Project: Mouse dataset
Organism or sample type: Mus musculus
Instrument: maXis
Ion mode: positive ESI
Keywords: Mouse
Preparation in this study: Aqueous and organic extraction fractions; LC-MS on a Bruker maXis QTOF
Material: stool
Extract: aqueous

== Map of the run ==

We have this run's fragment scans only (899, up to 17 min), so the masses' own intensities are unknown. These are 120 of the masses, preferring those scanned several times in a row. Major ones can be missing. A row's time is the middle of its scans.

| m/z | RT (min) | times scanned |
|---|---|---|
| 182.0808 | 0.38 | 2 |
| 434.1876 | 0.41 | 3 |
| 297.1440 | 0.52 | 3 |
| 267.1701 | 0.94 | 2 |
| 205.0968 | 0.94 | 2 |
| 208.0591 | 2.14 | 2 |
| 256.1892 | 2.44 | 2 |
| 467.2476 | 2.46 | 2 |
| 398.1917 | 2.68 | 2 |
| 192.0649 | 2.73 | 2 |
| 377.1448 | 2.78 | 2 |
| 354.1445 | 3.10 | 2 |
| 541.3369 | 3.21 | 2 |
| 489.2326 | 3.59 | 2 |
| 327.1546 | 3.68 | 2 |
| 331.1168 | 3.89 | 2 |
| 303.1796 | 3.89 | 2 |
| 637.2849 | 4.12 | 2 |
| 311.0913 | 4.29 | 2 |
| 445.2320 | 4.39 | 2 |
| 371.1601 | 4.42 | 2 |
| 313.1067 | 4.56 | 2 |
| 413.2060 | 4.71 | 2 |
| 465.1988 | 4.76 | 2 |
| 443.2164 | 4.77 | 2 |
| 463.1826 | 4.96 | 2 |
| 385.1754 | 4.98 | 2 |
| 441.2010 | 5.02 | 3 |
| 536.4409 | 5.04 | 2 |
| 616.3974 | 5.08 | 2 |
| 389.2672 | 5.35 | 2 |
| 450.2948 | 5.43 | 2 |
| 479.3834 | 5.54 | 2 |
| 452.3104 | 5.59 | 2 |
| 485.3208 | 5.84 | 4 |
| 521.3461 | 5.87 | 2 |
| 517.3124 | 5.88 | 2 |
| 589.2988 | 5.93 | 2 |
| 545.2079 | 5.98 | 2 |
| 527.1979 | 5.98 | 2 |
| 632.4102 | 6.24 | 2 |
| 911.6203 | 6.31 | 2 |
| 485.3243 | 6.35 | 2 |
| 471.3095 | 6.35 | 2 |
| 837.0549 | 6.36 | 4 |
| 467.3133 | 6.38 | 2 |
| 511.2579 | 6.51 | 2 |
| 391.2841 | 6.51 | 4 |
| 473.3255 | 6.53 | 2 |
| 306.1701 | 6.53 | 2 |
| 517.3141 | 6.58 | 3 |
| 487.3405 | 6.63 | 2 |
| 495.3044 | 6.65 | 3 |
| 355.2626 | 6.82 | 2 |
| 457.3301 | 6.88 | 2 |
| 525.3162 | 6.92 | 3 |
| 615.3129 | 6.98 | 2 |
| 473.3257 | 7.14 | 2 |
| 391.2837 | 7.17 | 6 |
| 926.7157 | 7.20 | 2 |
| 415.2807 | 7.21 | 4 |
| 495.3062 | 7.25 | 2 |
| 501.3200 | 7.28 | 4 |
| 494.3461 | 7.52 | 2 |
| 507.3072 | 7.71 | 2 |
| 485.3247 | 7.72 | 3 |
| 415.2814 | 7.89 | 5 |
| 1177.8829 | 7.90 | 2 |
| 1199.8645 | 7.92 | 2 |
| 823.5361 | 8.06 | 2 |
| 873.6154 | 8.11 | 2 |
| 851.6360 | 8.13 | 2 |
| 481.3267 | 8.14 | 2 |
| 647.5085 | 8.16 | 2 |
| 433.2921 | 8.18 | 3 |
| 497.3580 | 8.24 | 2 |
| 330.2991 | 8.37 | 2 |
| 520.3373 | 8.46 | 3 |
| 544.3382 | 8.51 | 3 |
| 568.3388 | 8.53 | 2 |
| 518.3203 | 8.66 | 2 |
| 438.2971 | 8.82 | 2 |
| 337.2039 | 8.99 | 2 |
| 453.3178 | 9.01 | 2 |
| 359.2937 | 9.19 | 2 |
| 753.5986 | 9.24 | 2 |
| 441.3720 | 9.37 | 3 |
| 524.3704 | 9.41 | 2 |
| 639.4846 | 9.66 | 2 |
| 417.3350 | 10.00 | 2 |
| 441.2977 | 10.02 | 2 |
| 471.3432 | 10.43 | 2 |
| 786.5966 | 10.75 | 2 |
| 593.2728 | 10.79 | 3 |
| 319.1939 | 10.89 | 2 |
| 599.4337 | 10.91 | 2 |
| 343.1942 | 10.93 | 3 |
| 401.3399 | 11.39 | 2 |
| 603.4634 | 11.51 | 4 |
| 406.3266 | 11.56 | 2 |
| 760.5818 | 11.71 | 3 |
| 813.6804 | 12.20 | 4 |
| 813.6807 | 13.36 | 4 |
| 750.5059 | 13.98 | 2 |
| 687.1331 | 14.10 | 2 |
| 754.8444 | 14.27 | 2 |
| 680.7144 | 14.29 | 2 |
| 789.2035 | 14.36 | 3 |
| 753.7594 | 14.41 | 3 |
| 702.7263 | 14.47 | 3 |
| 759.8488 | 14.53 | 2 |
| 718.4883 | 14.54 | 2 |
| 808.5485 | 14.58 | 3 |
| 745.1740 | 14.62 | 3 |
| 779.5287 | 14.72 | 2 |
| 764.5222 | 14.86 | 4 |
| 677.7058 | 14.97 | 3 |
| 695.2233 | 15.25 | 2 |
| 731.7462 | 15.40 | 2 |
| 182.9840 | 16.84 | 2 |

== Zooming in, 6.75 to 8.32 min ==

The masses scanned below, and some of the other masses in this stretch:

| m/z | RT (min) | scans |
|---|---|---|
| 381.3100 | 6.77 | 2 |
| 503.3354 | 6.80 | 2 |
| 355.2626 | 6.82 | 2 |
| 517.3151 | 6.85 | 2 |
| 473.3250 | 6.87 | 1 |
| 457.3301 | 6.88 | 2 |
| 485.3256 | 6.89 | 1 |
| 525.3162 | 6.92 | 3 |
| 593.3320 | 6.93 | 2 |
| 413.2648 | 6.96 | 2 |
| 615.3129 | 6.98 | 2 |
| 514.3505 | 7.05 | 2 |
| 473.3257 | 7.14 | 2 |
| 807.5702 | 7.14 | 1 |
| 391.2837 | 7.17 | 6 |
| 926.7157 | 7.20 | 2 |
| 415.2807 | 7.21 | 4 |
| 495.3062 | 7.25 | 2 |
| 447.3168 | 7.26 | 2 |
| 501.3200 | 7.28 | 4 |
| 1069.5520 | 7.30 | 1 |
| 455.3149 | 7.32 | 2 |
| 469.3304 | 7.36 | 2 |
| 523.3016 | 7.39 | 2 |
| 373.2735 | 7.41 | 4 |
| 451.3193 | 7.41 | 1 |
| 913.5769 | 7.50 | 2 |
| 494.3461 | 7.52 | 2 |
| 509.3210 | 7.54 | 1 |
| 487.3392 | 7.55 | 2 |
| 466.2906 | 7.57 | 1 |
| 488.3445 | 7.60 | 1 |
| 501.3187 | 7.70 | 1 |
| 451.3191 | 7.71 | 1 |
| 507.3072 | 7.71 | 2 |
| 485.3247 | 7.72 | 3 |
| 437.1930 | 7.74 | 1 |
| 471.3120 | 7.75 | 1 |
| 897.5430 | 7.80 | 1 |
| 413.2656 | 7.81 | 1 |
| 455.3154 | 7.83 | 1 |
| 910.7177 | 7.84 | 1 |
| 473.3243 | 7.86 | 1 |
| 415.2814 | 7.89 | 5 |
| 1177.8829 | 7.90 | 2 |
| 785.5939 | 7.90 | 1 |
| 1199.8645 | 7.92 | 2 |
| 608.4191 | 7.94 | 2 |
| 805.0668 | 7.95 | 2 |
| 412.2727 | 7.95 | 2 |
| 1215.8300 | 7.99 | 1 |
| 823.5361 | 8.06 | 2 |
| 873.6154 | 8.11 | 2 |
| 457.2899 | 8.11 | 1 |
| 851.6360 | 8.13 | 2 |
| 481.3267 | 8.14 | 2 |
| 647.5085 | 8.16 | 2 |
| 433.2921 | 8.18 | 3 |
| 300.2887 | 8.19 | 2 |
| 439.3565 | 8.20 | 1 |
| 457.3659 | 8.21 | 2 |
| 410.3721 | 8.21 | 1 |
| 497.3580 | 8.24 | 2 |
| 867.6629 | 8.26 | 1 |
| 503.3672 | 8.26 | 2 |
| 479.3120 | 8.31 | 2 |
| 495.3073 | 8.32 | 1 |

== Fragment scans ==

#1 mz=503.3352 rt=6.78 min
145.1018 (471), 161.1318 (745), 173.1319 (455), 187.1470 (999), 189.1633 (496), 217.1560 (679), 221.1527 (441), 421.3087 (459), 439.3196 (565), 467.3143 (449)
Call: Ion C30H47O6+, likely [M+H]+ of C30H46O6; structure open.
Annotated peaks:
  161.1318 C12H17+
  173.1319 C13H17+
  187.1470 C14H19+
  189.1633 C14H21+
  217.1560 C15H21O+
  221.1527 C14H21O2+
  421.3087 C29H41O2+
  439.3196 C29H43O3+
  467.3143 C30H43O4+

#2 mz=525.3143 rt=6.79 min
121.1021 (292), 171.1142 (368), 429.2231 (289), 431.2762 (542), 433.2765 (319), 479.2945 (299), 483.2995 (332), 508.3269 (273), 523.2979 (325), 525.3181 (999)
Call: The ion is C30H46NaO6+. This ion alone may not settle the call. Some main peaks are unassigned, so the spectrum may be mixed.

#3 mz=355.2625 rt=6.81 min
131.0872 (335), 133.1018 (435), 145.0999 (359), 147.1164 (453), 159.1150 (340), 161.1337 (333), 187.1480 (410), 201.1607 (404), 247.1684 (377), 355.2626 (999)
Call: The ion is C24H35O2+. Likely class: Steroids and steroid derivatives.
Annotated peaks:
  145.0999 C11H13+
  147.1164 C11H15+
  159.1150 C12H15+
  187.1480 C14H19+
  247.1684 C16H23O2+
  355.2626 C24H35O2+ (precursor)

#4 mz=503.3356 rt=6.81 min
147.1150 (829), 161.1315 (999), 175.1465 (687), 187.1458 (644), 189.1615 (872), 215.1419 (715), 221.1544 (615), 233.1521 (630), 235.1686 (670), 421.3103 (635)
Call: The ion is C30H47O6+.
Annotated peaks:
  147.1150 C11H15+
  161.1315 C12H17+
  175.1465 C13H19+
  187.1458 C14H19+
  189.1615 C14H21+
  215.1419 C15H19O+
  233.1521 C15H21O2+
  235.1686 C15H23O2+
  421.3103 C29H41O2+
Possible structures for C30H46O6 [M+H]+ (probability):
  11% Medicagenic acid, CC1(C)CCC2(C(=O)O)CCC3(C)C(=CCC4C5(C)CC(O)C(O)C(C)(C(=O)O)C5CCC43C)C2C1
  5% ilexgeninA, CC1CCC2(C(=O)O)CCC3(C)C(=CCC4C5(C)CCC(O)C(C)(C(=O)O)C5CCC43C)C2C1(C)O
  4% 16-Hydroxygypsogenic acid, CC1(C)CCC2(C(=O)O)C(O)CC3(C)C(=CCC4C5(C)CCC(O)C(C)(C(=O)O)C5CCC43C)C2C1
  80% other

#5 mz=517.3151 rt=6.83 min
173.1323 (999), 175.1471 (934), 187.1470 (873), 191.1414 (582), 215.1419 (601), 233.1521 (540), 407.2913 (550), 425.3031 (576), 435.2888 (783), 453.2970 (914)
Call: Ion C30H45O7+, likely [M+H]+ of C30H44O7; structure open.
Annotated peaks:
  173.1323 C13H17+
  175.1471 C13H19+
  187.1470 C14H19+
  191.1414 C13H19O+
  215.1419 C15H19O+
  233.1521 C15H21O2+
  407.2913 C28H39O2+
  425.3031 C28H41O3+
  435.2888 C29H39O3+
  453.2970 C29H41O4+

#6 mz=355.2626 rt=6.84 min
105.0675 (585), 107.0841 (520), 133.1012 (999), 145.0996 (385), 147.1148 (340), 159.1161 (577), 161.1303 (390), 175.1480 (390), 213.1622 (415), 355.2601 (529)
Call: The ion is C24H35O2+. Likely class: Steroids and steroid derivatives.
Annotated peaks:
  107.0841 C8H11+
  133.1012 C10H13+
  145.0996 C11H13+
  147.1148 C11H15+
  159.1161 C12H15+
  175.1480 C13H19+
  213.1622 C16H21+
  355.2601 C24H35O2+ (precursor)

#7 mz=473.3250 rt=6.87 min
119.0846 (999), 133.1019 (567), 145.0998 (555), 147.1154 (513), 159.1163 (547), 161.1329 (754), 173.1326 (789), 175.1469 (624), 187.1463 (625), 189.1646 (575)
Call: Level 3: related to the [M+H]+ ion of Platanic acid, CC(=O)C1CCC2(C(=O)O)CCC3(C)C(CCC4C5(C)CCC(O)C(C)(C)C5CCC43C)C12, with +O -H2 (+13.9793 Da). Formula C29H44O5, [M+H]+. The scaffold is a hypothesis.
Annotated peaks:
  119.0846 C9H11+
  145.0998 C11H13+
  147.1154 C11H15+
  159.1163 C12H15+
  161.1329 C12H17+
  173.1326 C13H17+
  175.1469 C13H19+
  187.1463 C14H19+

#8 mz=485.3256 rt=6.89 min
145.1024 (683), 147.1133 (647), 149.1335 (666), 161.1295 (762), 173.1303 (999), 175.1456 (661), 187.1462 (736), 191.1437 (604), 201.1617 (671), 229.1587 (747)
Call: The ion is C30H45O5+.
Annotated peaks:
  173.1303 C13H17+
  187.1462 C14H19+
  201.1617 C15H21+
  229.1587 C16H21O+

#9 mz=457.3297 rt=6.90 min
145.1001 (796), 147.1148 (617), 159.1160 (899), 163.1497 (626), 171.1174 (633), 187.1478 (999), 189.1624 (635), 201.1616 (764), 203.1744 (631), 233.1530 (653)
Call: Ion C29H45O4+, likely [M+H]+ of C29H44O4; structure open.
Annotated peaks:
  145.1001 C11H13+
  159.1160 C12H15+
  187.1478 C14H19+
  189.1624 C14H21+
  201.1616 C15H21+
  233.1530 C15H21O2+
Possible structures for C29H44O4 [M+H]+ (probability):
  16% 30-Norhederagenin, C=C1CCC2(C(=O)O)CCC3(C)C(=CCC4C5(C)CCC(O)C(C)(CO)C5CCC43C)C2C1
  84% other

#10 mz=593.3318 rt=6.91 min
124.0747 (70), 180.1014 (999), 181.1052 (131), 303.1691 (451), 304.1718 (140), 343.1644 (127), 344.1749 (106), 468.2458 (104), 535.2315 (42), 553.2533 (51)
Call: Tentatively Urobilinogen, CCC1=C(C)C(Cc2[nH]c(Cc3[nH]c(CC4NC(=O)C(C)=C4CC)c(C)c3CCC(=O)O)c(CCC(=O)O)c2C)NC1=O (C33H44N4O6, [M+H]+). Likely class: Tetrapyrroles and derivatives.
Annotated peaks:
  124.0747 C7H10NO+
  180.1014 C10H14NO2+
  303.1691 C17H23N2O3+
  343.1644 C19H23N2O4+
  344.1749 C22H22N3O+
  468.2458 C26H34N3O5+
Possible structures for C33H44N4O6 [M+H]+ (probability):
  67% Urobilinogen, CCC1=C(C)C(Cc2[nH]c(Cc3[nH]c(CC4NC(=O)C(C)=C4CC)c(C)c3CCC(=O)O)c(CCC(=O)O)c2C)NC1=O
  6% CCC1=C(C)C(Cc2[nH]c(Cc3[nH]c(CC4NC(=O)C(CC)=C4C)c(C)c3CCC(=O)O)c(CCC(=O)O)c2C)NC1=O
  27% other

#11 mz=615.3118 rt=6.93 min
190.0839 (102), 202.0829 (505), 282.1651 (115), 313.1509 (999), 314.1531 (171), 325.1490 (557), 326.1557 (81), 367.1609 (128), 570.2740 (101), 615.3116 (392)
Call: Comes out with scan 10, and together they fit one molecule, C33H44N4O6, as [M+H]+ there and [M+Na]+ here. Tentatively Urobilinogen, CCC1=C(C)C(Cc2[nH]c(Cc3[nH]c(CC4NC(=O)C(C)=C4CC)c(C)c3CCC(=O)O)c(CCC(=O)O)c2C)NC1=O (C33H44N4O6, [M+Na]+).
Annotated peaks:
  202.0829 C10H13NNaO2+
  570.2740 C31H39N4NaO5+•
  615.3116 C33H44N4NaO6+ (precursor)
Possible structures for C33H44N4O6 [M+Na]+ (probability):
  50% Urobilinogen, CCC1=C(C)C(Cc2[nH]c(Cc3[nH]c(CC4NC(=O)C(C)=C4CC)c(C)c3CCC(=O)O)c(CCC(=O)O)c2C)NC1=O
  16% CCC1=C(C)C(Cc2[nH]c(Cc3[nH]c(CC4NC(=O)C(CC)=C4C)c(C)c3CCC(=O)O)c(CCC(=O)O)c2C)NC1=O
  34% other

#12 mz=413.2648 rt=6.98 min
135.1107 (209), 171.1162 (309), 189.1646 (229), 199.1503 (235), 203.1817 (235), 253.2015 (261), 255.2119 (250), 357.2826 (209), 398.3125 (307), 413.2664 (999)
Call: The ion is C24H38NaO4+. A better scan would help confirm this. Some main peaks are unassigned, so the spectrum may be mixed.

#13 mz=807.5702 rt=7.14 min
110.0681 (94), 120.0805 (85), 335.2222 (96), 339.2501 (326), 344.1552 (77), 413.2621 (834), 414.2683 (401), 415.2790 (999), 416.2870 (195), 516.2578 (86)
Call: Tentative composition C48H80NaO8+.
Annotated peaks:
  335.2222 C20H31O4+
  413.2621 C24H38NaO4+

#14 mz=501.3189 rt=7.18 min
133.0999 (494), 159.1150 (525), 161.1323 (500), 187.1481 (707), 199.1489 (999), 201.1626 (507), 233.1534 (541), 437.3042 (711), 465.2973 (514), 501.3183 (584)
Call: Tentative composition C30H45O6+.
Annotated peaks:
  133.0999 C10H13+
  159.1150 C12H15+
  161.1323 C12H17+
  187.1481 C14H19+
  201.1626 C15H21+
  233.1534 C15H21O2+
  437.3042 C29H41O3+
  465.2973 C30H41O4+
  501.3183 C30H45O6+ (precursor)

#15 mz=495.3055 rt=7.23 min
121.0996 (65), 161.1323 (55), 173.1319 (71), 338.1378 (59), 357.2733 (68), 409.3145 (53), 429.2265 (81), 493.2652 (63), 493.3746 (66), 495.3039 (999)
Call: Tentative composition C29H44NaO5+. This ion alone may not settle the call.

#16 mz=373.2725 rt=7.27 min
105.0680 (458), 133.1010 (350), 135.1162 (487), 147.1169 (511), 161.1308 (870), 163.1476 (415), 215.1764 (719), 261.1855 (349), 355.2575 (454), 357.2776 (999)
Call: The ion is C24H37O3+.

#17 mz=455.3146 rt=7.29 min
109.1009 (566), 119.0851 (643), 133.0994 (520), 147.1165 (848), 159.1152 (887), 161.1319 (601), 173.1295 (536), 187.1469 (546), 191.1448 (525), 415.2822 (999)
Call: Tentative composition C29H43O4+.
Annotated peaks:
  109.1009 C8H13+
  119.0851 C9H11+
  133.0994 C10H13+
  147.1165 C11H15+
  159.1152 C12H15+
  161.1319 C12H17+
  187.1469 C14H19+
  415.2822 C26H39O4+

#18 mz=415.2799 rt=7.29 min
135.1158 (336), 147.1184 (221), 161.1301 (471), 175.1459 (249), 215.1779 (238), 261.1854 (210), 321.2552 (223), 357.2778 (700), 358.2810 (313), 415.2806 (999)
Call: Ion C24H40NaO4+, likely [M+Na]+ of C24H40O4; structure open. Likely class: Steroids and steroid derivatives.
Annotated peaks:
  135.1158 C10H15+
  215.1779 C16H23+
  261.1854 C17H25O2+
  357.2778 C24H37O2+
  415.2806 C24H40NaO4+ (precursor)
Possible structures for C24H40O4 [M+Na]+ (probability):
  28% Deoxycholic acid, CC(CCC(=O)O)C1CCC2C3CCC4CC(O)CCC4(C)C3CC(O)C12C
  10% CC(CCC(=O)O)C1CCC2C3CCC4CC(O)CCC4(C)C3C(O)CC12C
  9% 11beta,12beta-Dihydroxy-5beta-cholan-24-oic Acid, CC(CCC(=O)O)C1CCC2C3CCC4CCCCC4(C)C3C(O)C(O)C12C
  8% Hyodeoxycholic acid, CC(CCC(=O)O)C1CCC2C3CC(O)C4CC(O)CCC4(C)C3CCC12C
  7% 3beta,4beta-Dihydroxy-5beta-cholan-24-oic acid, CC(CCC(=O)O)C1CCC2C3CCC4C(O)C(O)CCC4(C)C3CCC12C
  38% other

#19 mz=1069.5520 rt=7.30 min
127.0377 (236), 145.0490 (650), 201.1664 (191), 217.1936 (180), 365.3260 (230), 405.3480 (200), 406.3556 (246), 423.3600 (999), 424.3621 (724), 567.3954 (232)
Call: Tentatively Soyasaponin bg, CC1=C(O)C(=O)CC(OC2CC(C)(C)CC3C4=CCC5C6(C)CCC(OC7OC(C(=O)O)C(O)C(O)C7OC7OC(CO)C(O)C(O)C7OC7OC(C)C(O)C(O)C7O)C(C)(CO)C6CCC5(C)C4(C)CCC23C)O1 or a related isomer (C54H84O21, [M+H]+).

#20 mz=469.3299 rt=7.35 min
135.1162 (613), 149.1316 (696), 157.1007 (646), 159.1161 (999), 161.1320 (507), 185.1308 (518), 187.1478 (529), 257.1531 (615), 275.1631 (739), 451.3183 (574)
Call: The ion is C30H45O4+.
Annotated peaks:
  135.1162 C10H15+
  149.1316 C11H17+
  157.1007 C12H13+
  159.1161 C12H15+
  161.1320 C12H17+
  185.1308 C14H17+
  187.1478 C14H19+
  257.1531 C17H21O2+
  275.1631 C17H23O3+
  451.3183 C30H43O3+

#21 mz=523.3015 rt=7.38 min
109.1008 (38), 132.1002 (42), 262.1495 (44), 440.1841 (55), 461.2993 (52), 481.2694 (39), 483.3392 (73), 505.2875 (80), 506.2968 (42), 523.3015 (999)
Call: Tentative composition C30H44NaO6+.

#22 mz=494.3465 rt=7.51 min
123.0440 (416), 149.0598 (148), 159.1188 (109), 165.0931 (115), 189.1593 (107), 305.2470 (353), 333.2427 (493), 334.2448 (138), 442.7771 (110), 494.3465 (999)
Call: Tentative composition C28H48NO6+.

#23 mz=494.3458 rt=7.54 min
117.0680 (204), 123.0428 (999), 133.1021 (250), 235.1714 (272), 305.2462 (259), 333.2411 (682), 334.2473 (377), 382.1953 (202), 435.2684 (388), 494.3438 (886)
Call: Tentative composition C28H48NO6+.

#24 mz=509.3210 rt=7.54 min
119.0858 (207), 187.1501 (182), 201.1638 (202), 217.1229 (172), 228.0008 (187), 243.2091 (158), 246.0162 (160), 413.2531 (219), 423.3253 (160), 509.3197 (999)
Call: The ion is C30H46NaO5+. This ion alone may not settle the call. Some main peaks are unassigned, so the spectrum may be mixed.

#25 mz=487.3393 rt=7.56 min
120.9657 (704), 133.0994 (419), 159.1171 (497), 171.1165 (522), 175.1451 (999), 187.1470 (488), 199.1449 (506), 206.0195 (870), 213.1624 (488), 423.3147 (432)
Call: The ion is C30H47O5+.
Annotated peaks:
  133.0994 C10H13+
  159.1171 C12H15+
  171.1165 C13H15+
  187.1470 C14H19+
  206.0195 C10H6O5+•
  213.1624 C16H21+

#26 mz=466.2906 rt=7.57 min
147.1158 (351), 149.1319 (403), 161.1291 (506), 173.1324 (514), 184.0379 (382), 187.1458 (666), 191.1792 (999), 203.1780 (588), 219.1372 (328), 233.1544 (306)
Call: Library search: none. Formula: undetermined. By mass alone: 173.1324 C13H17+, 149.1319 C11H17+, 147.1158 C11H15+.

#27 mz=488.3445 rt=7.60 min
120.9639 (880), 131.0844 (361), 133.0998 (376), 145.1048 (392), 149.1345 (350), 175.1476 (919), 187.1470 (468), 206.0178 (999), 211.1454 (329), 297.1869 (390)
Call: Tentative composition C30H47O5+. The selected precursor is its M+1 isotope peak.

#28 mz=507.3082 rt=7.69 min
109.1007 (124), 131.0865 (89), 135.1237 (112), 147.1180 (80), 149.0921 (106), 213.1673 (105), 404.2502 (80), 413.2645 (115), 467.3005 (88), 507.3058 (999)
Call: The ion is C30H44NaO5+. This ion alone may not settle the call.

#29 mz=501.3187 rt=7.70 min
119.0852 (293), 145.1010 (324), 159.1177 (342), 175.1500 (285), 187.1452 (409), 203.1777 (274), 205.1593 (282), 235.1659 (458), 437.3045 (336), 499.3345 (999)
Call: Tentative composition C30H45O6+.

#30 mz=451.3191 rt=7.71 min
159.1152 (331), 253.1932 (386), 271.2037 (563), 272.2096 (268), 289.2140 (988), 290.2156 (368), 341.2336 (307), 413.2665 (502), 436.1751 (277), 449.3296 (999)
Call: Tentative composition C30H43O3+. Some main peaks are unassigned, so the spectrum may be mixed.

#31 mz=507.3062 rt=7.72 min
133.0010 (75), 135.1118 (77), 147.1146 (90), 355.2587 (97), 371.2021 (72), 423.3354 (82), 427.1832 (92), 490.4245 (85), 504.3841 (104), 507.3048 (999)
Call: The ion is C30H44NaO5+. This ion alone may not settle the call.

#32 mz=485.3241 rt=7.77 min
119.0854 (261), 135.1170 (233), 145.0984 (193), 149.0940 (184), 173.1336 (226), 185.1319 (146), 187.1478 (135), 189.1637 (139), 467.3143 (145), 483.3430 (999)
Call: Ion C30H45O5+, likely [M+H]+ of C30H44O5; structure open.
Annotated peaks:
  119.0854 C9H11+
  135.1170 C10H15+
  185.1319 C14H17+
  187.1478 C14H19+
  189.1637 C14H21+
  467.3143 C30H43O4+

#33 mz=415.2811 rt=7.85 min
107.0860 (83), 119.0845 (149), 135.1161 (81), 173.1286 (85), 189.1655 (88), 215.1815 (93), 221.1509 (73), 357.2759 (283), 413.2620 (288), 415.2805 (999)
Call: The ion is C24H40NaO4+. Likely class: Steroids and steroid derivatives.
Annotated peaks:
  107.0860 C8H11+
  119.0845 C9H11+
  135.1161 C10H15+
  415.2805 C24H40NaO4+ (precursor)

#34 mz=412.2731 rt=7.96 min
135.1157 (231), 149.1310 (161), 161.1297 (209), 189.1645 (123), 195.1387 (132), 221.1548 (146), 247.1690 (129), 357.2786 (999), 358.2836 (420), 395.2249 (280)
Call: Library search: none. Formula: undetermined. By mass alone: 135.1157 C10H15+.

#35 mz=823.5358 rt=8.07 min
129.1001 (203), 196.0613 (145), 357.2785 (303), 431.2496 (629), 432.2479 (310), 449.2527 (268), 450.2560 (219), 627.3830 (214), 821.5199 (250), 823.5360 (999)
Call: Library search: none. Formula: undetermined.

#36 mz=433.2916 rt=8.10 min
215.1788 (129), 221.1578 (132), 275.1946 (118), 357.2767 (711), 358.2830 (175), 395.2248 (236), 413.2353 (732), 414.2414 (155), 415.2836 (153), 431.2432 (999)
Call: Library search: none. Formula: undetermined.

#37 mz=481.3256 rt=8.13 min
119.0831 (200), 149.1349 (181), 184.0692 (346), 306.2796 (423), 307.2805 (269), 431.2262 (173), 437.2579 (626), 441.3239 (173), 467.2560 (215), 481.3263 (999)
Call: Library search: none. Formula: undetermined.

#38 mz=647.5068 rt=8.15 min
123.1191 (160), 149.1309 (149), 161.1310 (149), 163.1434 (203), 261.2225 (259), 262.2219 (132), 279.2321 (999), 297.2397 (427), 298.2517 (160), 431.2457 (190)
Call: Tentative composition C36H71O9+. Some main peaks are unassigned, so the spectrum may be mixed.

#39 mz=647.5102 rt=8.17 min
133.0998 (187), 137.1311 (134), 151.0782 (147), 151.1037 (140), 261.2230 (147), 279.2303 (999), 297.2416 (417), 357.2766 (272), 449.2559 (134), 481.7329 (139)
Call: Tentative composition C36H71O9+. A better scan would help confirm this. Some main peaks are unassigned, so the spectrum may be mixed.

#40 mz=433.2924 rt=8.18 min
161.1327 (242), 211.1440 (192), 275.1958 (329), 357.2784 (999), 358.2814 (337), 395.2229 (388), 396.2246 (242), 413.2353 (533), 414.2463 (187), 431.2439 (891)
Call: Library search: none. Formula: undetermined. By mass alone: 161.1327 C12H17+.

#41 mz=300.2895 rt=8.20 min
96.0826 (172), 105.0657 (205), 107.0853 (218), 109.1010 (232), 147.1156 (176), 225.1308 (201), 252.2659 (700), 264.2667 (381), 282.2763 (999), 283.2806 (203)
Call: The ion is C18H38NO2+. Some main peaks are unassigned, so the spectrum may be mixed.

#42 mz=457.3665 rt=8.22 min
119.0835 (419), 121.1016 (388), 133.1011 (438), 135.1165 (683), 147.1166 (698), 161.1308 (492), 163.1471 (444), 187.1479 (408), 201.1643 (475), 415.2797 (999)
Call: The ion is C30H49O3+.
Annotated peaks:
  121.1016 C9H13+
  133.1011 C10H13+
  135.1165 C10H15+
  147.1166 C11H15+
  161.1308 C12H17+
  163.1471 C12H19+
  187.1479 C14H19+
  201.1643 C15H21+

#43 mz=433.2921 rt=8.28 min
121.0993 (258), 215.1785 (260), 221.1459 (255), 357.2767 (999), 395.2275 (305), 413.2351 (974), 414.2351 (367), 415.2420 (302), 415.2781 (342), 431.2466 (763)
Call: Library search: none. Formula: undetermined. Mass differences fit H2O to 415.2781.

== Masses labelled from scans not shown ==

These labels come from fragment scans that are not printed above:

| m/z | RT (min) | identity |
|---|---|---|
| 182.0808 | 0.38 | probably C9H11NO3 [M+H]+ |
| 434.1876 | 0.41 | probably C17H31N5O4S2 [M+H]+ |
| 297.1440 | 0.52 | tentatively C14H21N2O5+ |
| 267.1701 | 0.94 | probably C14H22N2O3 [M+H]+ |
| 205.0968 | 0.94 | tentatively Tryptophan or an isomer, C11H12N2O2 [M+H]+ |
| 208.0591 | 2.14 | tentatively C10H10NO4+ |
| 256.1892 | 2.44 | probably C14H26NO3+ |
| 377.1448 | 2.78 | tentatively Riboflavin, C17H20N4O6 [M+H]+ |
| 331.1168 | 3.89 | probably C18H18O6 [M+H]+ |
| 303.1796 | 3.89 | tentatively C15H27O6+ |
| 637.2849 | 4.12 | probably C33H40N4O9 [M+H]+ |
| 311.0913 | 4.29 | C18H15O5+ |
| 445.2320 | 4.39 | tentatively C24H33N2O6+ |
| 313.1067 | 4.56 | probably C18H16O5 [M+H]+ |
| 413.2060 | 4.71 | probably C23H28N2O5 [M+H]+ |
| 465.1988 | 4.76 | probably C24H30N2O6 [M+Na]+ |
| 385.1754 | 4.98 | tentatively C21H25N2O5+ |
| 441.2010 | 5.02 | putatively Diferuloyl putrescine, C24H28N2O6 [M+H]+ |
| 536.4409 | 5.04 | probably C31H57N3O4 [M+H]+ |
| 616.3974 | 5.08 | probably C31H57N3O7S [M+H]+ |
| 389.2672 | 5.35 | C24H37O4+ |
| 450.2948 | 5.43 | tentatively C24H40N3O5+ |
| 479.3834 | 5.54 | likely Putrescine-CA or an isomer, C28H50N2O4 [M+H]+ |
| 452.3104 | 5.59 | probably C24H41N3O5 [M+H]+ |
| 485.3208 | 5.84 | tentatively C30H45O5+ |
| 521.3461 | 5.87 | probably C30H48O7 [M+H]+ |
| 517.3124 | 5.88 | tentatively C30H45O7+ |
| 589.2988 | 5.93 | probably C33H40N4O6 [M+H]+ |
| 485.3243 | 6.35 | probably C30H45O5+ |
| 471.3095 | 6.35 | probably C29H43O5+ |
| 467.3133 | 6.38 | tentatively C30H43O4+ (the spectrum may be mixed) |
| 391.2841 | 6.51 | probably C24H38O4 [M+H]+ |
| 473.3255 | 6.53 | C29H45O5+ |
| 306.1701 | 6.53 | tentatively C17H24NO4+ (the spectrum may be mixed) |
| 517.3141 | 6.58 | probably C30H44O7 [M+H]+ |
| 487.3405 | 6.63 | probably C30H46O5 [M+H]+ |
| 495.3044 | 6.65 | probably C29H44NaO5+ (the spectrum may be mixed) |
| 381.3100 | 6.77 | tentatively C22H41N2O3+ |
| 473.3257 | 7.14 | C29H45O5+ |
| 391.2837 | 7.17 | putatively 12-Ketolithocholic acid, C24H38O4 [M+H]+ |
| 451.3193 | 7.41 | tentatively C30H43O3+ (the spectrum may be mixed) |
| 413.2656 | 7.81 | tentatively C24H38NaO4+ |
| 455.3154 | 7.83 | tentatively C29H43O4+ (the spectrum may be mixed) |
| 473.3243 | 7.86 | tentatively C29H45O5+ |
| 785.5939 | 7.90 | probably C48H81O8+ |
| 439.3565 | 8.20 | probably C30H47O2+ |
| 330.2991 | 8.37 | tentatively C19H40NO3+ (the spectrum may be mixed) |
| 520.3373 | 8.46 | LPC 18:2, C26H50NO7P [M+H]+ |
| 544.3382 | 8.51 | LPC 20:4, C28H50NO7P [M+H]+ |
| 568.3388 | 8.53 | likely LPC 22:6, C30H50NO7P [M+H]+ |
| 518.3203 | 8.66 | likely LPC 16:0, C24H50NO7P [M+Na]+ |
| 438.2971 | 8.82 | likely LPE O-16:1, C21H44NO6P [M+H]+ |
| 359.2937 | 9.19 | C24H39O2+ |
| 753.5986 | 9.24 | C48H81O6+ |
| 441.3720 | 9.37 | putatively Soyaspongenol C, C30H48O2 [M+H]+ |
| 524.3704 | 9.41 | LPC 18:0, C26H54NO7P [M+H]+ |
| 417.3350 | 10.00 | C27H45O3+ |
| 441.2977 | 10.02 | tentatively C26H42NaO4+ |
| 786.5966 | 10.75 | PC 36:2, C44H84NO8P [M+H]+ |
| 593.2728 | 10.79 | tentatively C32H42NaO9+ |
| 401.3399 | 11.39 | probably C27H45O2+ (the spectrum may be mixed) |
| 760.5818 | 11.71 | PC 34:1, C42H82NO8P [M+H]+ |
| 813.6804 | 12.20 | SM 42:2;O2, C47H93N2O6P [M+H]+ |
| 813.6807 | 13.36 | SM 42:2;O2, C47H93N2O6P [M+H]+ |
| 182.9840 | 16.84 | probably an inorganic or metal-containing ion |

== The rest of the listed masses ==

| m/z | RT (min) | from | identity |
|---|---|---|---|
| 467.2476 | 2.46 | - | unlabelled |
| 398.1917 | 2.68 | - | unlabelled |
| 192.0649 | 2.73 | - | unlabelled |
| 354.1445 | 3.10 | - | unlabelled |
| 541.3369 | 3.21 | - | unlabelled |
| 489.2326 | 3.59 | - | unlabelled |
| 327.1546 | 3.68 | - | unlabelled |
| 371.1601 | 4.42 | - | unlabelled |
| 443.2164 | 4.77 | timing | probably [M+H]+ of the molecule that gives 465.1988 (C24H30N2O6) |
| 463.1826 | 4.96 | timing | probably [M+Na]+ of the molecule that gives 441.2010 (putatively Diferuloyl putrescine) |
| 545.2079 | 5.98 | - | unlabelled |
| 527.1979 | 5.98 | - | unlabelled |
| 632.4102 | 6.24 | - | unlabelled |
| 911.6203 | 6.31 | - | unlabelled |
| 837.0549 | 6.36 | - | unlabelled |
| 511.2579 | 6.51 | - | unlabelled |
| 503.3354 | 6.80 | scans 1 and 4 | probably C30H46O6 [M+H]+ |
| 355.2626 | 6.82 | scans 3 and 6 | C24H35O2+ |
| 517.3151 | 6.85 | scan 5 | probably C30H44O7 [M+H]+ |
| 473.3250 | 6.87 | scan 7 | probably C29H44O5 [M+H]+ |
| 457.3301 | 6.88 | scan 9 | probably C29H44O4 [M+H]+ |
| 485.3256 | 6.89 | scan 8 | C30H45O5+ |
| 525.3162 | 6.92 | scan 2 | probably C30H46NaO6+ (the spectrum may be mixed) |
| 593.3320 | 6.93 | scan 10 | tentatively Urobilinogen, C33H44N4O6 [M+H]+ |
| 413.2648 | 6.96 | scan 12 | probably C24H38NaO4+ (the spectrum may be mixed) |
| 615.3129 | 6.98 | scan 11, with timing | probably [M+Na]+ of the molecule that gives 593.3320 (tentatively Urobilinogen) |
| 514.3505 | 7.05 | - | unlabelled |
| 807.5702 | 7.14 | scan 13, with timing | probably [2M+Na]+ of the molecule that gives 415.2807 (C24H40O4) |
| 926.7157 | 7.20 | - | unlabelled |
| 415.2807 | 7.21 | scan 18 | probably C24H40O4 [M+Na]+ |
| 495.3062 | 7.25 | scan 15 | tentatively C29H44NaO5+ |
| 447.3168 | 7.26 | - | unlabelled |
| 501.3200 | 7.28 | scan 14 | tentatively C30H45O6+ |
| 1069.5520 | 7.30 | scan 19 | tentatively Soyasaponin bg or an isomer, C54H84O21 [M+H]+ |
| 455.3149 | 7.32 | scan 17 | tentatively C29H43O4+ |
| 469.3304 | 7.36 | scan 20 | C30H45O4+ |
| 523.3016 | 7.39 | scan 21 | tentatively C30H44NaO6+ |
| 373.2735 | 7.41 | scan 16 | probably C24H37O3+ |
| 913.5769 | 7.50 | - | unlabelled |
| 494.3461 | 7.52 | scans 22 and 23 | tentatively C28H48NO6+ |
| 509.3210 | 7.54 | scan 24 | probably C30H46NaO5+ (the spectrum may be mixed) |
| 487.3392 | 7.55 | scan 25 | C30H47O5+ |
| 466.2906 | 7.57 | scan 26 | unlabelled |
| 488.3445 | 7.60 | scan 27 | perhaps an isotope peak of C30H47O5+ |
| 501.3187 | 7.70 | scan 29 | tentatively C30H45O6+ |
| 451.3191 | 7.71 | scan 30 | tentatively C30H43O3+ (the spectrum may be mixed) |
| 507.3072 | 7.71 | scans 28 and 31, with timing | probably [M+Na]+ of the molecule that gives 485.3247 (C30H44O5) |
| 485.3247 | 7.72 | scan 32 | probably C30H44O5 [M+H]+ |
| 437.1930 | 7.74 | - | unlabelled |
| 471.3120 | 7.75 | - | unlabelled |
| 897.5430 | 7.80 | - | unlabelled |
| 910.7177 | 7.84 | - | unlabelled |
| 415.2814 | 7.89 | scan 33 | C24H40NaO4+ |
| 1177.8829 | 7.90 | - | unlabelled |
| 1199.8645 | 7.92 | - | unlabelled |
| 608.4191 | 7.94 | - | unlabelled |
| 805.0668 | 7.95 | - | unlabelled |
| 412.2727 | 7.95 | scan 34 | unlabelled |
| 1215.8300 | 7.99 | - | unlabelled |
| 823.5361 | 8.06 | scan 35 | unlabelled |
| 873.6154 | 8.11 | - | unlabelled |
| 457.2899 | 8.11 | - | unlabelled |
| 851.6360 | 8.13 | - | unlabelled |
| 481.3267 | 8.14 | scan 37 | unlabelled |
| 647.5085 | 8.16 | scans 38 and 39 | tentatively C36H71O9+ (the spectrum may be mixed) |
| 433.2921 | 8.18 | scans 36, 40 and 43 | unlabelled |
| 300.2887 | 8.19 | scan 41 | probably C18H38NO2+ (the spectrum may be mixed) |
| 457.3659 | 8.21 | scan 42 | C30H49O3+ |
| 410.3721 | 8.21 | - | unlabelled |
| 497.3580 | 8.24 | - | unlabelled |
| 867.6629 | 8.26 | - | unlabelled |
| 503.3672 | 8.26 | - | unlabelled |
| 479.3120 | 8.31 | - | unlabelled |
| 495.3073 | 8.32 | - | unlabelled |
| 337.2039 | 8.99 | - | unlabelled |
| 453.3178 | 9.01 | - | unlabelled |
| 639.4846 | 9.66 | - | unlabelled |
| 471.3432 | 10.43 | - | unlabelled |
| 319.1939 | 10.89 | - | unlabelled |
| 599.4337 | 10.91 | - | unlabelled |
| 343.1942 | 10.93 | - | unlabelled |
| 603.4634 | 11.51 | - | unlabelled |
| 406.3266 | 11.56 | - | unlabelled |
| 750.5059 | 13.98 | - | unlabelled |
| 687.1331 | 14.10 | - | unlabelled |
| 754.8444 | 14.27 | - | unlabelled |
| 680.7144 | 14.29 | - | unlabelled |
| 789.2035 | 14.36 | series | probably an ethoxylated polymer, one of a series 44.026 Da apart in neutral mass |
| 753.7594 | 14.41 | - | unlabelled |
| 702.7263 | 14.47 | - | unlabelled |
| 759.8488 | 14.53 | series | probably an ethoxylated polymer, one of a series 44.026 Da apart in neutral mass |
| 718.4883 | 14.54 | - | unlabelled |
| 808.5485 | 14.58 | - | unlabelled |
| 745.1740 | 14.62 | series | probably an ethoxylated polymer, one of a series 44.026 Da apart in neutral mass |
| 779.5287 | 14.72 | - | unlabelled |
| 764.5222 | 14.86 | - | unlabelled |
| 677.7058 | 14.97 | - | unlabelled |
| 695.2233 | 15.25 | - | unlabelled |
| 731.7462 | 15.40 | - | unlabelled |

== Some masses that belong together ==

- At 4.76 min, 2 masses probably come from one molecule, C24H30N2O6: 465.1988 [M+Na]+ and 443.2164 [M+H]+.
- At 5.02 min, 2 masses probably come from one molecule, putatively Diferuloyl putrescine (C24H28N2O6): 441.2010 [M+H]+ and 463.1826 [M+Na]+.
- At 6.93 min, 2 masses probably come from one molecule, tentatively Urobilinogen (C33H44N4O6): 593.3320 [M+H]+ and 615.3129 [M+Na]+.
- At 7.21 min, 2 masses probably come from one molecule, C24H40O4: 415.2807 [M+Na]+ and 807.5702 [2M+Na]+.
- At 7.72 min, 2 masses probably come from one molecule, C30H44O5: 485.3247 [M+H]+ and 507.3072 [M+Na]+.